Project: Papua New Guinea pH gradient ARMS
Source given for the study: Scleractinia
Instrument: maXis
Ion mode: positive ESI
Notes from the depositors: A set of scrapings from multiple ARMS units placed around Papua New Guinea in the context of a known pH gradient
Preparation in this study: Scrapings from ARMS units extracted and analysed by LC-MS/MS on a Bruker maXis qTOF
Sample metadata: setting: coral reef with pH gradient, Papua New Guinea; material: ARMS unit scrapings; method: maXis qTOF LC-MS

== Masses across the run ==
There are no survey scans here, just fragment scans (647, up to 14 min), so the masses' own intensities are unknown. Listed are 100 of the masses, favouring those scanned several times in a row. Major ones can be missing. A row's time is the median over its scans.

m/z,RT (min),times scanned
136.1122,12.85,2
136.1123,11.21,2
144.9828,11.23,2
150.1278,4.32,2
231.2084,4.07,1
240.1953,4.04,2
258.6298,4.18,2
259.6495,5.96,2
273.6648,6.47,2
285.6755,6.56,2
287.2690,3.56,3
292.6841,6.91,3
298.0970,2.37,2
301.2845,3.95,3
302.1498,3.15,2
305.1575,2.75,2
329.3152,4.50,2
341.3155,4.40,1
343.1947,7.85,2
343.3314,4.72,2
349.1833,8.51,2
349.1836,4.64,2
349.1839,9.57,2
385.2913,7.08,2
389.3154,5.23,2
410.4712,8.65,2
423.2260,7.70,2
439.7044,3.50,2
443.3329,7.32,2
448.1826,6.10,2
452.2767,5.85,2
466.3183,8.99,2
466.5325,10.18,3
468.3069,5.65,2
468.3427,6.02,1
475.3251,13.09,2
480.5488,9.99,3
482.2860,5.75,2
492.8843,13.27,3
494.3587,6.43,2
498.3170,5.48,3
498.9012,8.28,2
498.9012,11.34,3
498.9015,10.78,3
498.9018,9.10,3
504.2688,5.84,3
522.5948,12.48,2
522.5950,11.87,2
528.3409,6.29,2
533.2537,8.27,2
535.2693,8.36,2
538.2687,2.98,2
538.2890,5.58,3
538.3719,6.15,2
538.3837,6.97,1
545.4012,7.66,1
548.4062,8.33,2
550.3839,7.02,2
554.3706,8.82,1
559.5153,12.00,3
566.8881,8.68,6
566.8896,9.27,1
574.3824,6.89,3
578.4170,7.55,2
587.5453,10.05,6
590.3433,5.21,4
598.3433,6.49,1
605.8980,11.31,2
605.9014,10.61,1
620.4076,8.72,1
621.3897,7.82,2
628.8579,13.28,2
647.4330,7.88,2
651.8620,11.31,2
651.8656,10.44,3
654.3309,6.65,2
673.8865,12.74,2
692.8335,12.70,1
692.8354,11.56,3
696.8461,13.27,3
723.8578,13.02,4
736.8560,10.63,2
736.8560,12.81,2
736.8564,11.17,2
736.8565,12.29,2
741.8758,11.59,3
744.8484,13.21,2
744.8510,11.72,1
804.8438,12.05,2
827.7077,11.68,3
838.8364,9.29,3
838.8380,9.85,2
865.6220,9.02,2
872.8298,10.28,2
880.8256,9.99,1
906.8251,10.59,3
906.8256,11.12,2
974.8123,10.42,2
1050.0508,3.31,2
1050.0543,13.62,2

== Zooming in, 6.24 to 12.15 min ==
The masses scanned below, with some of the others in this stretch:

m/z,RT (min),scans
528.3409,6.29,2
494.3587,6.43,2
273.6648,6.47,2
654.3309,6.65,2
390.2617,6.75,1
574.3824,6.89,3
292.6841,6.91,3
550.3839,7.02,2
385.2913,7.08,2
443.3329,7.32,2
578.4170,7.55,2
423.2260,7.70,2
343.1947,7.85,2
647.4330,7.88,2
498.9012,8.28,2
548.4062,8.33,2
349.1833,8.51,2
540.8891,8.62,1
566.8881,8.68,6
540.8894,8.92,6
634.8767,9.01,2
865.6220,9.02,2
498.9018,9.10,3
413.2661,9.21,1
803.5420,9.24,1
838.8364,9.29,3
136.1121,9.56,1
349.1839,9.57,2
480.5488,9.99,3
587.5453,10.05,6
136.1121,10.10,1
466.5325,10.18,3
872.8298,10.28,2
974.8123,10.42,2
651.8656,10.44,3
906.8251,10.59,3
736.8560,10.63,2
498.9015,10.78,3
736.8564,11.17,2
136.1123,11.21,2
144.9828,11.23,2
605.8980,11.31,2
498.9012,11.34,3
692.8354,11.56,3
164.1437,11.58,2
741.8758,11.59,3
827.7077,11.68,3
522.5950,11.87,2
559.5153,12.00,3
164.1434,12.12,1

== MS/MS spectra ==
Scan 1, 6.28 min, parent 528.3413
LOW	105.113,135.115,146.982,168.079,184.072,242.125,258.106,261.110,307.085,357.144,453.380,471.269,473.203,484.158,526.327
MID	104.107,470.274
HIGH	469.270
Mass differences fit C3H9N to 469.270. Assigned product ions: 469.270 C23H43NaO6P+, 357.144 C15H27NaO6P+, 104.107 C5H14NO+. Probably LPC O-18:2, C26H52NO6P, as [M+Na]+.

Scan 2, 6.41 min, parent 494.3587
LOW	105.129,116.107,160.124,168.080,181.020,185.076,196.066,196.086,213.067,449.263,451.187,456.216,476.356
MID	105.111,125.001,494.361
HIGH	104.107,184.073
Assigned ions: 125.001 C2H6O4P+, 116.107 C6H14NO+, 104.107 C5H14NO+. Probably LPC O-17:1, C25H52NO6P, as [M+H]+.

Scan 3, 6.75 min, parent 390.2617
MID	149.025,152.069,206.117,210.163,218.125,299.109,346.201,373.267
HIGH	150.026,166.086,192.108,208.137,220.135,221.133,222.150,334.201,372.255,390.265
Fragments: 372.255 C23H34NO3+, 334.201 C19H28NO4+, 220.135 C13H18NO2+. Ion formula probably C23H36NO4+.

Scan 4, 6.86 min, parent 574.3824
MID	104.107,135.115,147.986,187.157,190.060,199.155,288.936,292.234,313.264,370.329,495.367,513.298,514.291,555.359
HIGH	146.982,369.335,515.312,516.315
Tentatively the lipid LPC 20:0 or its isomer PC O-20:0 (C28H58NO7P, [M+Na]+). A better scan would help confirm this.

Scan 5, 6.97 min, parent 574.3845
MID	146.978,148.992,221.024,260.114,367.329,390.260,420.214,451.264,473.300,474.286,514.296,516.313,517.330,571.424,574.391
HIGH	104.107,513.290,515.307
Mass differences fit C3H9N to 515.307. Assigned ions: 515.307 C25H49NaO7P+, 104.107 C5H14NO+. Tentatively the lipid LPC 20:0 or its isomer PC O-20:0 (C28H58NO7P, [M+Na]+).

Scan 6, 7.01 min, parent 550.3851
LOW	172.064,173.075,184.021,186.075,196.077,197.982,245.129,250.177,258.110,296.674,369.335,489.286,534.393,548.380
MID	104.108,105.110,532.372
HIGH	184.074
Mass differences fit H2O to 532.372. Fragments: 532.372 C28H55NO6P+, 369.335 C23H45O3+, 196.077 C13H10NO+, 104.108 C5H14NO+. Tentatively the lipid LPC 20:1 (C28H56NO7P, [M+H]+).

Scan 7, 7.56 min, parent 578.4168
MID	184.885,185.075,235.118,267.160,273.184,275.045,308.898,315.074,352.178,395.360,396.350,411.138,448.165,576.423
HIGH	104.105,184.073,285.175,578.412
Fragments: 273.184 C18H25O2+, 267.160 C15H23O4+. Ion formula probably C30H61NO7P+. Class: Glycerophospholipids.

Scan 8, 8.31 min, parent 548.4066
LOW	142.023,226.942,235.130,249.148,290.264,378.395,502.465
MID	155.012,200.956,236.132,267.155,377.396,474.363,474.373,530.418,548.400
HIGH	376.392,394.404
Probably LPE O-24:2, C29H58NO6P, as [M+H]+. A better scan would help confirm this.

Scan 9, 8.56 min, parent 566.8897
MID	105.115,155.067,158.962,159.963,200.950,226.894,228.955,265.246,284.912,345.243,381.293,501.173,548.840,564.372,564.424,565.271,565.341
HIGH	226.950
Reads as salt cluster ion. A better scan would help confirm this.

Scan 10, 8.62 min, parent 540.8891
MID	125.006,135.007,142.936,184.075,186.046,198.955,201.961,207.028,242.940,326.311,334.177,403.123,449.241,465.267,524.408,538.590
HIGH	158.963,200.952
Reads as inorganic or metal-containing ion. A better scan would help confirm this.

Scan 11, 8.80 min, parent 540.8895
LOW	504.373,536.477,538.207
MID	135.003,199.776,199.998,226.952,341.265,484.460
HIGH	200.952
Reads as inorganic or metal-containing ion.

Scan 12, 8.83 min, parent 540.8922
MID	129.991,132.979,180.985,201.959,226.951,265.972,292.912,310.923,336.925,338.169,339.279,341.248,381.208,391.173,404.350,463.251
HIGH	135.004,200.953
Reads as inorganic or metal-containing ion. A better scan would help confirm this.

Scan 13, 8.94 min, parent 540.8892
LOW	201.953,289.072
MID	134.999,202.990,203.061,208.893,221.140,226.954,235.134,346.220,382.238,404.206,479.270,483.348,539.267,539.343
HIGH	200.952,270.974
Reads as inorganic or metal-containing ion. A better scan would help confirm this.

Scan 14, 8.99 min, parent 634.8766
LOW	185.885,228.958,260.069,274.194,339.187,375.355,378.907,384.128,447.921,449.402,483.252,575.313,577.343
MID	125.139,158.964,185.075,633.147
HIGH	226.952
Reads as salt cluster ion. A better scan would help confirm this.

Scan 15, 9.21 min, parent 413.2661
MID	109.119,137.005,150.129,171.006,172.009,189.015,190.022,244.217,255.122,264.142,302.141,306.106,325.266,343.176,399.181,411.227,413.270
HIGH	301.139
Assigned product ions: 301.139 C16H22NaO4+, 189.015 C8H6NaO4+. [M+Na]+ of C24H38O4; a weak lead is Diisooctyl phthalate, CC(C)CCCCCOC(=O)c1ccccc1C(=O)OCCCCCC(C)C or something close to it. Some main peaks are unassigned, so the spectrum may be mixed.

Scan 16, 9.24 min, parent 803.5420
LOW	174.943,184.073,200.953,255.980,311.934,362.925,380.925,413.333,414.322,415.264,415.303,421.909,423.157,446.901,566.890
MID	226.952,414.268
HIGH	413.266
Comes out with scan 15, and the two masses fit one molecule, C24H38O4, as [M+Na]+ there and [2M+Na]+ here. So this ion is probably C48H76NaO8+.

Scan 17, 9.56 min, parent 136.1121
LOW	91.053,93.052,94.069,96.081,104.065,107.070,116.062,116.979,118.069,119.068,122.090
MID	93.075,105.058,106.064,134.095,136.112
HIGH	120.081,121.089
Assigned ions: 120.081 C8H10N+, 106.064 C7H8N+, 96.081 C6H10N+, 91.053 C7H7+. The ion is C9H14N+. Class: Pyridines and derivatives.

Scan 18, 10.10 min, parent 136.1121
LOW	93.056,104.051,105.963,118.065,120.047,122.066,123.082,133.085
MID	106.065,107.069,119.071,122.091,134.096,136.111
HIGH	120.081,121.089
Fragment formulas: 120.081 C8H10N+, 106.065 C7H8N+. The ion is C9H14N+. Class: Pyridines and derivatives.

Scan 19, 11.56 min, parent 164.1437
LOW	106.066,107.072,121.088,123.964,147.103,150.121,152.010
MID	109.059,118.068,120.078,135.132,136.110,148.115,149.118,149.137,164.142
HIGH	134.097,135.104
Assigned product ions: 134.097 C9H12N+, 106.066 C7H8N+. Ion C11H18N+, likely [M+H]+ of C11H17N; structure open. Class: Pyridines and derivatives.

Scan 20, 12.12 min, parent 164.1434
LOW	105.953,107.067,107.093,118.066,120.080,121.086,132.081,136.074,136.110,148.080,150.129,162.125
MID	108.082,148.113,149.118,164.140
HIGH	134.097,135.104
Fragment formulas: 148.113 C10H14N+, 134.097 C9H12N+, 108.082 C7H10N+. Ion C11H18N+, likely [M+H]+ of C11H17N; structure open.

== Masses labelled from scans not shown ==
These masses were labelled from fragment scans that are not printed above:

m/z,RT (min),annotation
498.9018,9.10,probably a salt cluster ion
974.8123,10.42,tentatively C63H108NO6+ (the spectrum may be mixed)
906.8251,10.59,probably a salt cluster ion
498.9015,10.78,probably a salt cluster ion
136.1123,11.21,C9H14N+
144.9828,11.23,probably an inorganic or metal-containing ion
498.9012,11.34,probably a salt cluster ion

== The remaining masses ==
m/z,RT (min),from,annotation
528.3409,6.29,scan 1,"likely LPC O-18:2, C26H52NO6P [M+Na]+"
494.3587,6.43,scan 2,"likely LPC O-17:1, C25H52NO6P [M+H]+"
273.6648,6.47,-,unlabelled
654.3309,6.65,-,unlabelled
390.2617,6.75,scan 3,tentatively C23H36NO4+
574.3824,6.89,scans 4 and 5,"tentatively LPC 20:0 or its isomer PC O-20:0, C28H58NO7P [M+Na]+"
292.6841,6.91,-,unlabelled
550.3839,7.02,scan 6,"tentatively LPC 20:1, C28H56NO7P [M+H]+"
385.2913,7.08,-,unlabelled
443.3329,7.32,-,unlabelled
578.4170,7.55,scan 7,tentatively C30H61NO7P+
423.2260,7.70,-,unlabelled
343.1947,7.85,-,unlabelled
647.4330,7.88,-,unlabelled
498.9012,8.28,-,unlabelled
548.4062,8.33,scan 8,"likely LPE O-24:2, C29H58NO6P [M+H]+"
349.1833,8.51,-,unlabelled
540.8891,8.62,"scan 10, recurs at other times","probably an inorganic or metal-containing ion (perhaps background, or a peak's tail)"
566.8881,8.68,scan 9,probably a salt cluster ion
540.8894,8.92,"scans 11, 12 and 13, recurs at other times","probably an inorganic or metal-containing ion (perhaps background, or a peak's tail)"
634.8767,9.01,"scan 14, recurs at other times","probably a salt cluster ion (perhaps background, or a peak's tail)"
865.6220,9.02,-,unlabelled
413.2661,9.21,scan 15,"tentatively Diisooctyl phthalate or an isomer, C24H38O4 [M+Na]+ (the spectrum may be mixed), usually a lab contaminant"
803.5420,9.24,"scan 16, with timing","probably [2M+Na]+ of the molecule that gives 413.2661 (tentatively Diisooctyl phthalate or an isomer), usually a lab contaminant"
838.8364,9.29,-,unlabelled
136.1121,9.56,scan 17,C9H14N+
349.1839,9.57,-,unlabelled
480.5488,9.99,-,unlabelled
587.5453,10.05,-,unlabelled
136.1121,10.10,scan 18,C9H14N+
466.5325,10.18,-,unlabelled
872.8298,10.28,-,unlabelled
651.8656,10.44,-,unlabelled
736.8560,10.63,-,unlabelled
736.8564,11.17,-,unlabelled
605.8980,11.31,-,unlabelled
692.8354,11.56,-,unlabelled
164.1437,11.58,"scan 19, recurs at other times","probably C11H17N [M+H]+ (perhaps background, or a peak's tail)"
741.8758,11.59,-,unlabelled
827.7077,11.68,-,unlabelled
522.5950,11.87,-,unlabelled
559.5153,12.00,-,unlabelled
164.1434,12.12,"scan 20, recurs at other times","probably C11H17N [M+H]+ (perhaps background, or a peak's tail)"

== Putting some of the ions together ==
- At 9.21 min, 2 masses probably come from one molecule, tentatively Diisooctyl phthalate or an isomer (C24H38O4), usually a lab contaminant: 413.2661 [M+Na]+ and 803.5420 [2M+Na]+.